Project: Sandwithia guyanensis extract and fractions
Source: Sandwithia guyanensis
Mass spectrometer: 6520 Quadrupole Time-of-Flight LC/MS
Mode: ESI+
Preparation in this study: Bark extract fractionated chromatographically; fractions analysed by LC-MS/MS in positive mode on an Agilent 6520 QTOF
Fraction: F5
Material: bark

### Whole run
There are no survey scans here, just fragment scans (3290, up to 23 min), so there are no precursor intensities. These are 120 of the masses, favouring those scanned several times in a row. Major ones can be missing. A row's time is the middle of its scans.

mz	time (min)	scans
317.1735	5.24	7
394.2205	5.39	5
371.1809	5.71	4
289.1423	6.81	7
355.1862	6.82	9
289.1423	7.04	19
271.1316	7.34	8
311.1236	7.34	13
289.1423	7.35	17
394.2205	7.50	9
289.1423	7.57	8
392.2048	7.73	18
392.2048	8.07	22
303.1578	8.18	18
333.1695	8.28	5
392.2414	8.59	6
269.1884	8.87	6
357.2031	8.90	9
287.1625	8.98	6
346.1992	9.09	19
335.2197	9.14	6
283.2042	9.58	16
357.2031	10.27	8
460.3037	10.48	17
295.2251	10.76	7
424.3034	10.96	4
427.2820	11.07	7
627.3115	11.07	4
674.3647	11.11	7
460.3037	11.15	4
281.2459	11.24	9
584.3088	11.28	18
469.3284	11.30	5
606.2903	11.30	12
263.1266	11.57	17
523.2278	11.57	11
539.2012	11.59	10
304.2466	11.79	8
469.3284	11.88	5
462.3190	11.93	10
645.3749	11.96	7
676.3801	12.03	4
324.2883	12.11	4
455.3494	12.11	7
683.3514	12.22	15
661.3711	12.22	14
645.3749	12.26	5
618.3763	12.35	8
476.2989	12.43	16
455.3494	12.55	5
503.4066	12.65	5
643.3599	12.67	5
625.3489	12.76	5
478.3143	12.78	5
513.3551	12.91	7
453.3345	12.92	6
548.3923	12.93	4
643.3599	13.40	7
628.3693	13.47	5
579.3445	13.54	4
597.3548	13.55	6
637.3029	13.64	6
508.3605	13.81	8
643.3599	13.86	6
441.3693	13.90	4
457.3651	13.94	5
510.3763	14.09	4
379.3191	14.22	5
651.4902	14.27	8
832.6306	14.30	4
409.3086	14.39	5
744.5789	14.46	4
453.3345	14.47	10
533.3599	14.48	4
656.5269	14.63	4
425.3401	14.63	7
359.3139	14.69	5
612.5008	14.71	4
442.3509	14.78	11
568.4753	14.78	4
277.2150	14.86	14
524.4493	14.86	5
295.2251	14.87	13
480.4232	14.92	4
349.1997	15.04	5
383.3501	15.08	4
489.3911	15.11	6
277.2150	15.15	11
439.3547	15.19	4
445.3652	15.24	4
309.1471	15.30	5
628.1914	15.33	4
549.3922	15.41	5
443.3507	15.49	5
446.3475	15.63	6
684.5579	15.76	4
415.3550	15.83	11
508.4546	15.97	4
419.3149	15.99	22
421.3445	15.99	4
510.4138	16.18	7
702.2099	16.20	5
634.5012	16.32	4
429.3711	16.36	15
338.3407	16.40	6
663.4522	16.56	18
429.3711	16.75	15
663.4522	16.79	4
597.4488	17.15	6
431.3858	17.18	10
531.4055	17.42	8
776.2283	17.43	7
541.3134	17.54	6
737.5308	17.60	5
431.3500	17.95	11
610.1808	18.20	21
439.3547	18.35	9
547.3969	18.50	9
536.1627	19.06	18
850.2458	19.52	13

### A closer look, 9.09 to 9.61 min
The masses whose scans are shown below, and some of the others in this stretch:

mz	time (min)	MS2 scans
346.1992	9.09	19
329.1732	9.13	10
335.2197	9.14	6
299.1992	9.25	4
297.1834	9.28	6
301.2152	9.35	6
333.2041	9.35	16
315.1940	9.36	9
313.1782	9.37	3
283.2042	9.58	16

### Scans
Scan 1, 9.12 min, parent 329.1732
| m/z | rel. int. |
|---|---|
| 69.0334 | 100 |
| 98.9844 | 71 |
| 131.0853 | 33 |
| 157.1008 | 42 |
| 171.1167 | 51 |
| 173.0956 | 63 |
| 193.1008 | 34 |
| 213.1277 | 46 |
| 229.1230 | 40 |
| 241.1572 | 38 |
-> Ion formula C20H25O4+; adduct and structure open. Estimated probability 0.99.
Assigned peaks: 229.1230 C15H17O2+; 213.1277 C15H17O+; 193.1008 C15H13+; 173.0956 C12H13O+; 171.1167 C13H15+; 157.1008 C12H13+; 131.0853 C10H11+; 69.0334 C4H5O+

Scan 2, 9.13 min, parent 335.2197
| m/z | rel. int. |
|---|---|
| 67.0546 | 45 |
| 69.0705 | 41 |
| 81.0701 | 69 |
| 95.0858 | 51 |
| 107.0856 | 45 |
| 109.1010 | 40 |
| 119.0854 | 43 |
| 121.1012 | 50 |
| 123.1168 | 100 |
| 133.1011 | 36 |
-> Ion C20H31O4+, likely [M+H]+ of C20H30O4; structure open. Estimated probability 0.85.
Assigned peaks: 133.1011 C10H13+; 123.1168 C9H15+; 119.0854 C9H11+; 109.1010 C8H13+; 107.0856 C8H11+; 95.0858 C7H11+; 81.0701 C6H9+; 69.0705 C5H9+; 67.0546 C5H7+

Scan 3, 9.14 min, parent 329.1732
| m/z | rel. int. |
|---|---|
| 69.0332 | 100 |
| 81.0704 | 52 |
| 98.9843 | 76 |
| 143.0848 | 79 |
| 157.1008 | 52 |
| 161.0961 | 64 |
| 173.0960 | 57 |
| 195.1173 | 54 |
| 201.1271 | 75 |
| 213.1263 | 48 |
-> Ion formula C20H25O4+; adduct and structure open. Estimated probability 0.98.
Assigned peaks: 201.1271 C14H17O+; 195.1173 C15H15+; 173.0960 C12H13O+; 161.0961 C11H13O+; 157.1008 C12H13+; 143.0848 C11H11+; 81.0704 C6H9+; 69.0332 C4H5O+

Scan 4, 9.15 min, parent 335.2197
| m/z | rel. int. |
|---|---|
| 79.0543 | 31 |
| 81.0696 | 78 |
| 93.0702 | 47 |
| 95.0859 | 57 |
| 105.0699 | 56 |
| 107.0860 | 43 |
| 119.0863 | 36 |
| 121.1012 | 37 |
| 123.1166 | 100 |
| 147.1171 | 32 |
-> Ion C20H31O4+, likely [M+H]+ of C20H30O4; structure open. Estimated probability 0.92.
Assigned peaks: 147.1171 C11H15+; 123.1166 C9H15+; 119.0863 C9H11+; 107.0860 C8H11+; 105.0699 C8H9+; 95.0859 C7H11+; 93.0702 C7H9+; 81.0696 C6H9+; 79.0543 C6H7+

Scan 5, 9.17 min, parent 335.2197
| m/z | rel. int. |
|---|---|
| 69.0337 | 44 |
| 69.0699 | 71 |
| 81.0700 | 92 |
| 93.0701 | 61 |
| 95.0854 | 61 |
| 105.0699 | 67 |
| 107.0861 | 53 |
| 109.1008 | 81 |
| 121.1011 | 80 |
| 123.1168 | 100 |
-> Ion C20H31O4+, likely [M+H]+ of C20H30O4; structure open. Estimated probability 0.85. Likely class: Prenol lipids.
Assigned peaks: 123.1168 C9H15+; 109.1008 C8H13+; 107.0861 C8H11+; 105.0699 C8H9+; 95.0854 C7H11+; 93.0701 C7H9+; 81.0700 C6H9+; 69.0699 C5H9+; 69.0337 C4H5O+

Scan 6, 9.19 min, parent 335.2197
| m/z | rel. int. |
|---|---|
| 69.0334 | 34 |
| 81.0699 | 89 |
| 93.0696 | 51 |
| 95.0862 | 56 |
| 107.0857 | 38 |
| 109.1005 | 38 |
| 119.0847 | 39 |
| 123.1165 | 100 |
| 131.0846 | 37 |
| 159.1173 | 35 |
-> Ion C20H31O4+, likely [M+H]+ of C20H30O4; structure open. Estimated probability 0.92.
Assigned peaks: 159.1173 C12H15+; 131.0846 C10H11+; 123.1165 C9H15+; 119.0847 C9H11+; 109.1005 C8H13+; 107.0857 C8H11+; 95.0862 C7H11+; 93.0696 C7H9+; 81.0699 C6H9+; 69.0334 C4H5O+

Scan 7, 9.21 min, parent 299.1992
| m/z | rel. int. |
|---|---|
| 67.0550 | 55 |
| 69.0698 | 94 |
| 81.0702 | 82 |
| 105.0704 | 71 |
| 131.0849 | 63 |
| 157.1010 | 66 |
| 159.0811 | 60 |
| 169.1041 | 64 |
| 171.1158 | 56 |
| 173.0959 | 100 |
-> Ion formula C20H27O2+; adduct and structure open. Estimated probability 0.99.
Assigned peaks: 173.0959 C12H13O+; 159.0811 C11H11O+; 157.1010 C12H13+; 131.0849 C10H11+; 105.0704 C8H9+; 81.0702 C6H9+; 69.0698 C5H9+; 67.0550 C5H7+

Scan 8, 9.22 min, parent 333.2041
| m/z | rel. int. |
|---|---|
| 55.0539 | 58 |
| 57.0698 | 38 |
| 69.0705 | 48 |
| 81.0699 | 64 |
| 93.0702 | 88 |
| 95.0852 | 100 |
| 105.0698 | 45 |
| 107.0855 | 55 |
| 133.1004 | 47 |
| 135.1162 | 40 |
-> Ion C20H29O4+, likely [M+H]+ of C20H28O4; structure open. Estimated probability 0.92.
Assigned peaks: 135.1162 C10H15+; 133.1004 C10H13+; 107.0855 C8H11+; 105.0698 C8H9+; 95.0852 C7H11+; 93.0702 C7H9+; 81.0699 C6H9+; 69.0705 C5H9+; 57.0698 C4H9+; 55.0539 C4H7+

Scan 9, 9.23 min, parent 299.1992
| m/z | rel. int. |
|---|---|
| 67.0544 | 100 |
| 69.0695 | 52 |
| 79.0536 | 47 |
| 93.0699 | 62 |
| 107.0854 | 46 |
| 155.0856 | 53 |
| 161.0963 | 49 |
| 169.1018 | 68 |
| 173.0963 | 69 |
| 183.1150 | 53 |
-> Ion formula C20H27O2+; adduct and structure open. Estimated probability 1.00.
Candidates for C20H26O2 [M+H]+, with the chance of each: 12% Norethindrone, C#CC1(O)CCC2C3CCC4=CC(=O)CCC4C3CCC21C; 88% not listed
Assigned peaks: 173.0963 C12H13O+; 169.1018 C13H13+; 161.0963 C11H13O+; 155.0856 C12H11+; 107.0854 C8H11+; 93.0699 C7H9+; 79.0536 C6H7+; 69.0695 C5H9+; 67.0544 C5H7+

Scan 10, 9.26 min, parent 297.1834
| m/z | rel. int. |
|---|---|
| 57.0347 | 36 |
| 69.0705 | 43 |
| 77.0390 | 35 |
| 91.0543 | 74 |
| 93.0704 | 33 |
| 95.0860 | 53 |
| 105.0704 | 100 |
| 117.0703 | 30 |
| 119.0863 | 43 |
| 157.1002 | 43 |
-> Ion formula C20H25O2+; adduct and structure open. Estimated probability 0.91.
Assigned peaks: 119.0863 C9H11+; 117.0703 C9H9+; 105.0704 C8H9+; 95.0860 C7H11+; 93.0704 C7H9+; 91.0543 C7H7+; 77.0390 C6H5+; 69.0705 C5H9+

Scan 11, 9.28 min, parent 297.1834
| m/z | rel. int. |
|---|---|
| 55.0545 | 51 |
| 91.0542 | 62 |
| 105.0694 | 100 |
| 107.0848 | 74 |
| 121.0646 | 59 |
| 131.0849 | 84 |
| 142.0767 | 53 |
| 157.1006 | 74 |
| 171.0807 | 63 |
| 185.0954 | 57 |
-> Ion formula C20H25O2+; adduct and structure open. Estimated probability 0.95.
Assigned peaks: 185.0954 C13H13O+; 171.0807 C12H11O+; 157.1006 C12H13+; 131.0849 C10H11+; 121.0646 C8H9O+; 107.0848 C8H11+; 105.0694 C8H9+; 91.0542 C7H7+; 55.0545 C4H7+

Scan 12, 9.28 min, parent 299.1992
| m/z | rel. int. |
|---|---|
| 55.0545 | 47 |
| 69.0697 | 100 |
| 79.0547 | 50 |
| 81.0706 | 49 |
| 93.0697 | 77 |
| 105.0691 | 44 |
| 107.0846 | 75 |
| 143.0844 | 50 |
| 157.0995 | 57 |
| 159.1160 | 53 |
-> Ion formula probably C20H27O2+. Estimated probability 0.78.
Assigned peaks: 159.1160 C12H15+; 107.0846 C8H11+; 105.0691 C8H9+; 93.0697 C7H9+; 81.0706 C6H9+; 79.0547 C6H7+; 69.0697 C5H9+; 55.0545 C4H7+

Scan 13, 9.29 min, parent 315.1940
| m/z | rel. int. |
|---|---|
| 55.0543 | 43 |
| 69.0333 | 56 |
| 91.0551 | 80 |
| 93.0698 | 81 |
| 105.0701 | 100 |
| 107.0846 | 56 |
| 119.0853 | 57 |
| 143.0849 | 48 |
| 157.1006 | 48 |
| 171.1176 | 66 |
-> Ion C20H27O3+, likely [M+H]+ of C20H26O3; structure open. Estimated probability 0.84.
Candidates for C20H26O3 [M+H]+, with the chance of each: 16% 4-Oxoretinoic acid, CC(C=CC1=C(C)C(=O)CCC1(C)C)=CC=CC(C)=CC(=O)O; 84% not listed
Assigned peaks: 171.1176 C13H15+; 157.1006 C12H13+; 143.0849 C11H11+; 119.0853 C9H11+; 107.0846 C8H11+; 105.0701 C8H9+; 93.0698 C7H9+; 91.0551 C7H7+; 69.0333 C4H5O+; 55.0543 C4H7+

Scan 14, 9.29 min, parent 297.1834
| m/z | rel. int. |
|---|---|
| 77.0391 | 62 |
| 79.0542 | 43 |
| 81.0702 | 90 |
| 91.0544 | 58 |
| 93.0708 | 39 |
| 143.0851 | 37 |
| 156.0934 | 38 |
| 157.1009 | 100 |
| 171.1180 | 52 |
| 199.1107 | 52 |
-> Ion formula C20H25O2+; adduct and structure open. Estimated probability 0.97.
Assigned peaks: 157.1009 C12H13+; 156.0934 C12H12+•; 143.0851 C11H11+; 93.0708 C7H9+; 91.0544 C7H7+; 81.0702 C6H9+; 79.0542 C6H7+; 77.0391 C6H5+

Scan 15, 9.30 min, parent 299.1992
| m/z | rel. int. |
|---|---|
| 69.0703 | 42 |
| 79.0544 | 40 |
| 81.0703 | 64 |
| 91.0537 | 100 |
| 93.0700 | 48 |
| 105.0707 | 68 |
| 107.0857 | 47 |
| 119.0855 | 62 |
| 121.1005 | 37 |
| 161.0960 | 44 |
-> Ion formula C20H27O2+; adduct and structure open. Estimated probability 0.99.
Candidates for C20H26O2 [M+H]+, with the chance of each: 4% CC=C(C)C=CC=C(C)C=CC1=C(C)C(=O)C(O)=CC1(C)C; 4% 4-oxoretinal, CC(C=CC=C(C)C=CC1=C(C)C(=O)CCC1(C)C)=CC=O; 3% CC(C=CC=C(C)C=CC12OC1(C)C=CCC2(C)C)=CC=O; 89% not listed
Assigned peaks: 161.0960 C11H13O+; 119.0855 C9H11+; 107.0857 C8H11+; 105.0707 C8H9+; 93.0700 C7H9+; 91.0537 C7H7+; 81.0703 C6H9+; 79.0544 C6H7+; 69.0703 C5H9+

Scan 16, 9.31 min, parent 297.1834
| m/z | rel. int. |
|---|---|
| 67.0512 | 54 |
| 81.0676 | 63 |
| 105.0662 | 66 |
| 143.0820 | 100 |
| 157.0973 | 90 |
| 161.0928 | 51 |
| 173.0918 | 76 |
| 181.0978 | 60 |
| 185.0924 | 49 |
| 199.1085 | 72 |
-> Ion formula probably C20H25O2+. Much of the strong signal is not assigned to this ion.

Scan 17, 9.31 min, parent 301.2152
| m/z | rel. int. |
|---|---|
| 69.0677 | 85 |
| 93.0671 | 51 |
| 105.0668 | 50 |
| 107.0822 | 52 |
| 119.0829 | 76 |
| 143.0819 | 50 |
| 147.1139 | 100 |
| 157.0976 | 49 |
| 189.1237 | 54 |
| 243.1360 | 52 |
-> Ion formula probably C20H29O2+. Much of the strong signal is not assigned to this ion.

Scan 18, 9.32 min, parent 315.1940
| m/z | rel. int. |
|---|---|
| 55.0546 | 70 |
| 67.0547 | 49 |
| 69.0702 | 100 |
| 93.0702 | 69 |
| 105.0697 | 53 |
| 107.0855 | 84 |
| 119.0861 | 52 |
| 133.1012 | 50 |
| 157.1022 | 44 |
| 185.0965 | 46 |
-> Ion C20H27O3+, likely [M+H]+ of C20H26O3; structure open. Estimated probability 0.84.
Candidates, with the chance of each: 16% 4-Oxoretinoic acid, CC(C=CC1=C(C)C(=O)CCC1(C)C)=CC=CC(C)=CC(=O)O as [M+H]+; 7% Jolkinolide A, CC1=C2C(=CC3C4(C)CCCC(C)(C)C4CCC34OC24)OC1=O as [M+H]+; 4% CC1=C(CCc2ccoc2)C2(C)CCCC(C)(C)C2=COC1=O as [M+H]+; 3% CC1=C2C3OC34CCC3C(C)(C)CCCC3(C)C4C3OC23OC1O as [M+H-H2O]+; 70% not listed
Assigned peaks: 185.0965 C13H13O+; 157.1022 C12H13+; 133.1012 C10H13+; 119.0861 C9H11+; 107.0855 C8H11+; 105.0697 C8H9+; 93.0702 C7H9+; 69.0702 C5H9+; 67.0547 C5H7+; 55.0546 C4H7+

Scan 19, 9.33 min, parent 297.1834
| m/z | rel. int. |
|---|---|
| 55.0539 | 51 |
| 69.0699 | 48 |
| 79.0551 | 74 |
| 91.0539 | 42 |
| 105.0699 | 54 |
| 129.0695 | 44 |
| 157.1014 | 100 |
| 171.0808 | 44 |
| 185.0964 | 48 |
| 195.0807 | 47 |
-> Ion formula probably C20H25O2+. Estimated probability 0.84.
Assigned peaks: 195.0807 C14H11O+; 185.0964 C13H13O+; 171.0808 C12H11O+; 157.1014 C12H13+; 129.0695 C10H9+; 105.0699 C8H9+; 91.0539 C7H7+; 79.0551 C6H7+; 69.0699 C5H9+; 55.0539 C4H7+

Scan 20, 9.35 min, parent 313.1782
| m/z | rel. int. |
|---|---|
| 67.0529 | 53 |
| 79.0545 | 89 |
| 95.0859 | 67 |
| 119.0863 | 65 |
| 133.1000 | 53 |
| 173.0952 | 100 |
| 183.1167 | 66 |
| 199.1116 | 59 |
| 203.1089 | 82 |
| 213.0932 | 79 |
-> Ion formula probably C20H25O3+. Estimated probability 0.72.
Assigned peaks: 199.1116 C14H15O+; 183.1167 C14H15+; 119.0863 C9H11+; 95.0859 C7H11+; 79.0545 C6H7+

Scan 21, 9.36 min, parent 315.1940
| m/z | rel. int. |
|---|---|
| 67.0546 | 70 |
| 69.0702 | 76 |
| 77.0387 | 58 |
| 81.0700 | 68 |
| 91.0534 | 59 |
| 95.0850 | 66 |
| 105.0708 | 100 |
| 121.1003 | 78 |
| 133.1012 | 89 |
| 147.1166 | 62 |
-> Ion formula C20H27O3+; adduct and structure open. Estimated probability 0.98.
Assigned peaks: 147.1166 C11H15+; 133.1012 C10H13+; 105.0708 C8H9+; 95.0850 C7H11+; 91.0534 C7H7+; 81.0700 C6H9+; 77.0387 C6H5+; 69.0702 C5H9+; 67.0546 C5H7+

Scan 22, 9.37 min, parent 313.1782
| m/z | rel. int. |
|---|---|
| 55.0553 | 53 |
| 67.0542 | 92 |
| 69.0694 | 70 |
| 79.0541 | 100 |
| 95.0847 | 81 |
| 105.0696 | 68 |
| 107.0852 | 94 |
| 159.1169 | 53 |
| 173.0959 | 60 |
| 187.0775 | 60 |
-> Ion formula probably C20H25O3+. Estimated probability 0.90.
Assigned peaks: 173.0959 C12H13O+; 159.1169 C12H15+; 107.0852 C8H11+; 105.0696 C8H9+; 95.0847 C7H11+; 79.0541 C6H7+; 69.0694 C5H9+; 67.0542 C5H7+

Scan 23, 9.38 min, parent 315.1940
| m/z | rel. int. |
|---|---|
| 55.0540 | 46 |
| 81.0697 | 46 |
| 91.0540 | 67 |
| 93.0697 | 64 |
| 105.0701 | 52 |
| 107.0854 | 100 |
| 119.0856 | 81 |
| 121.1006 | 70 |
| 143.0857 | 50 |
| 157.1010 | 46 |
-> Ion C20H27O3+, likely [M+H]+ of C20H26O3; structure open. Estimated probability 0.84.
Candidates for C20H26O3 [M+H]+, with the chance of each: 29% 4-Oxoretinoic acid, CC(C=CC1=C(C)C(=O)CCC1(C)C)=CC=CC(C)=CC(=O)O; 71% not listed
Assigned peaks: 157.1010 C12H13+; 143.0857 C11H11+; 119.0856 C9H11+; 107.0854 C8H11+; 105.0701 C8H9+; 93.0697 C7H9+; 91.0540 C7H7+; 81.0697 C6H9+; 55.0540 C4H7+

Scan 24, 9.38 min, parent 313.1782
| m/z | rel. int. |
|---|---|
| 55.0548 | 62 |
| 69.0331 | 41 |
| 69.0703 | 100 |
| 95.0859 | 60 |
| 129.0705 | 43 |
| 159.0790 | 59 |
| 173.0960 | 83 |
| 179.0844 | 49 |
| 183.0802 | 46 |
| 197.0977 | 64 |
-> Ion formula C20H25O3+; adduct and structure open. Estimated probability 0.97.
Assigned peaks: 183.0802 C13H11O+; 173.0960 C12H13O+; 129.0705 C10H9+; 95.0859 C7H11+; 69.0703 C5H9+; 69.0331 C4H5O+; 55.0548 C4H7+

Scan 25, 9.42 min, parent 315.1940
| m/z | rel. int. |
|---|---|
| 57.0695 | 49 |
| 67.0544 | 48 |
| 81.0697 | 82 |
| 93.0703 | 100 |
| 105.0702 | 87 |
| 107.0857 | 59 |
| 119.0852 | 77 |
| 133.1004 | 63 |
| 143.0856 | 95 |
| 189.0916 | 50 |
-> Ion C20H27O3+, likely [M+H]+ of C20H26O3; structure open. Estimated probability 0.83.
Assigned peaks: 189.0916 C12H13O2+; 143.0856 C11H11+; 133.1004 C10H13+; 119.0852 C9H11+; 107.0857 C8H11+; 105.0702 C8H9+; 93.0703 C7H9+; 81.0697 C6H9+; 67.0544 C5H7+; 57.0695 C4H9+

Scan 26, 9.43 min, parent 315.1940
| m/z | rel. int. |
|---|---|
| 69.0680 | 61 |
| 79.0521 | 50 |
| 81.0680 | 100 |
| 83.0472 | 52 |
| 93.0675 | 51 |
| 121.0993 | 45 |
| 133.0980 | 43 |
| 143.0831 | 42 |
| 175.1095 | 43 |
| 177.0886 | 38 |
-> Ion formula C20H27O3+; adduct and structure open. Much of the strong signal is not assigned to this ion.

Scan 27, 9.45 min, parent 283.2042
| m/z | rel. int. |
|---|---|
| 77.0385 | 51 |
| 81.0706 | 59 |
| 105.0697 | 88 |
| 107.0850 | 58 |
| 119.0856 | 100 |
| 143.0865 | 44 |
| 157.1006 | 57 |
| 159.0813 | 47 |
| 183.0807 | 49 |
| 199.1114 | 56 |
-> Ion formula probably C20H27O+. Estimated probability 0.79.
Assigned peaks: 199.1114 C14H15O+ (C6H12 lost); 183.0807 C13H11O+; 159.0813 C11H11O+; 157.1006 C12H13+; 143.0865 C11H11+; 119.0856 C9H11+; 107.0850 C8H11+; 105.0697 C8H9+; 81.0706 C6H9+; 77.0385 C6H5+

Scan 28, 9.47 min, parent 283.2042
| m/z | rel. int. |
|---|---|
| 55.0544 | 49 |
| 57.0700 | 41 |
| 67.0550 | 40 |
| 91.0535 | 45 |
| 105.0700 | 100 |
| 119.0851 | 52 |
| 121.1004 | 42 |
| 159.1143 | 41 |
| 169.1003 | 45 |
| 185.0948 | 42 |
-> Ion formula C20H27O+; adduct and structure open. Estimated probability 0.91.
Assigned peaks: 169.1003 C13H13+; 119.0851 C9H11+; 105.0700 C8H9+; 91.0535 C7H7+; 67.0550 C5H7+; 57.0700 C4H9+; 55.0544 C4H7+

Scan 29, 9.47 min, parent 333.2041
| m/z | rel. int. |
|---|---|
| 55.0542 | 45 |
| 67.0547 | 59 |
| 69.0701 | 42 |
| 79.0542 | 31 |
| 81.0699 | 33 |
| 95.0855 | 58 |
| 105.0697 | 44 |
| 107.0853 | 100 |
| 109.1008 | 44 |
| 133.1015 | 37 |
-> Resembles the [M+H]+ spectrum of 7-ethenyl-1,4a,7-trimethyl-6-oxo-2,3,4,8,8a,9,10,10a-octahydrophenanthrene-1-carboxylic acid (C=CC1(C)CC2CCC3C(C)(C(=O)O)CCCC3(C)C2=CC1=O, m/z 317.2111); the precursor differs by +O. Likely C20H28O4, observed as [M+H]+. The formula is firmer than the structure.
Assigned peaks: 133.1015 C10H13+; 109.1008 C8H13+; 107.0853 C8H11+; 105.0697 C8H9+; 95.0855 C7H11+; 81.0699 C6H9+; 79.0542 C6H7+; 69.0701 C5H9+; 67.0547 C5H7+; 55.0542 C4H7+

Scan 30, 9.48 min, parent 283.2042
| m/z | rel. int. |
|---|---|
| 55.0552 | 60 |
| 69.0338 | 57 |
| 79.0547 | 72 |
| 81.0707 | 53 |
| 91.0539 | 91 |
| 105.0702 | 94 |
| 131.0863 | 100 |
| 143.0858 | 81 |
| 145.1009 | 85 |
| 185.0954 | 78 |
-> Ion formula C20H27O+; adduct and structure open. Estimated probability 0.98.
Candidates for C20H26O [M+H]+, with the chance of each: 28% CC(C=CC=C(C)C1=CC2=C(C1)C(C)(C)CCC2)=CC=O; 24% 3,4-didehydroretinal, CC(C=CC=C(C)C=CC1=C(C)C=CCC1(C)C)=CC=O; 48% not listed
Assigned peaks: 185.0954 C13H13O+ (C7H14 lost); 145.1009 C11H13+; 143.0858 C11H11+; 131.0863 C10H11+; 105.0702 C8H9+; 91.0539 C7H7+; 81.0707 C6H9+; 79.0547 C6H7+; 69.0338 C4H5O+; 55.0552 C4H7+

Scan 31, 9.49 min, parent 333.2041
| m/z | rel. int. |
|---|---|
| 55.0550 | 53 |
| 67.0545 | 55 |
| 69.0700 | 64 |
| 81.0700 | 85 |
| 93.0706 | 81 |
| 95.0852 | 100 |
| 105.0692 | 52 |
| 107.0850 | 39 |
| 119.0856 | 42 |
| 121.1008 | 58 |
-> Ion C20H29O4+, likely [M+H]+ of C20H28O4; structure open. Estimated probability 0.91.
Assigned peaks: 119.0856 C9H11+; 107.0850 C8H11+; 105.0692 C8H9+; 95.0852 C7H11+; 93.0706 C7H9+; 81.0700 C6H9+; 69.0700 C5H9+; 67.0545 C5H7+; 55.0550 C4H7+

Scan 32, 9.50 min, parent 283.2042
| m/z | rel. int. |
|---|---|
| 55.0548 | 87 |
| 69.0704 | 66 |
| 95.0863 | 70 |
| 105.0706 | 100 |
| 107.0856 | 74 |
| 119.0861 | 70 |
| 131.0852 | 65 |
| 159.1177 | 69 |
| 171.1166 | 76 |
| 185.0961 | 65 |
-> Ion formula C20H27O+; adduct and structure open. Estimated probability 0.91.
Assigned peaks: 185.0961 C13H13O+ (C7H14 lost); 171.1166 C13H15+; 159.1177 C12H15+; 131.0852 C10H11+; 119.0861 C9H11+; 107.0856 C8H11+; 105.0706 C8H9+; 95.0863 C7H11+; 69.0704 C5H9+; 55.0548 C4H7+

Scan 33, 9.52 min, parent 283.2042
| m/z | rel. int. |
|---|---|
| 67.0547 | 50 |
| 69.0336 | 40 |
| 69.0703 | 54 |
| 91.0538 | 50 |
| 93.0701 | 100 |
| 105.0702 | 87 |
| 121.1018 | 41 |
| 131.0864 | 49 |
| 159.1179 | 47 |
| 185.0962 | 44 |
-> Ion formula probably C20H27O+. Estimated probability 0.86.
Candidates for C20H26O [M+H]+, with the chance of each: 13% CC(C#CC=C(C)C=CC1=C(C)CCCC1(C)C)=CC=O; 10% CC(C=CC=C(C)C1=CC2=C(C1)C(C)(C)CCC2)=CC=O; 77% not listed
Assigned peaks: 185.0962 C13H13O+ (C7H14 lost); 131.0864 C10H11+; 105.0702 C8H9+; 93.0701 C7H9+; 91.0538 C7H7+; 69.0703 C5H9+; 69.0336 C4H5O+; 67.0547 C5H7+

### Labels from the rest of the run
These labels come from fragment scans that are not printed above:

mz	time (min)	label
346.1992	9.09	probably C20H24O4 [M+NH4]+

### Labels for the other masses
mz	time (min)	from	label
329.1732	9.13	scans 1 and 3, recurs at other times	C20H25O4+ (perhaps background, or a peak's tail)
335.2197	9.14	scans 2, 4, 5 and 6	probably C20H30O4 [M+H]+
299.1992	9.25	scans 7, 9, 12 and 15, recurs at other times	C20H27O2+ (perhaps background, or a peak's tail)
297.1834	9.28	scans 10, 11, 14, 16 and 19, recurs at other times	C20H25O2+ (perhaps background, or a peak's tail)
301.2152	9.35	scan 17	tentatively C20H29O2+ (the spectrum may be mixed)
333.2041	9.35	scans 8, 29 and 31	probably C20H28O4 [M+H]+
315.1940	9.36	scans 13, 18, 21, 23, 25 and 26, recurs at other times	probably C20H26O3 [M+H]+ (perhaps background, or a peak's tail)
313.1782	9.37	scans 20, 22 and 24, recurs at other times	tentatively C20H25O3+ (perhaps background, or a peak's tail)
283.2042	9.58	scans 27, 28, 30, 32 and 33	tentatively C20H27O+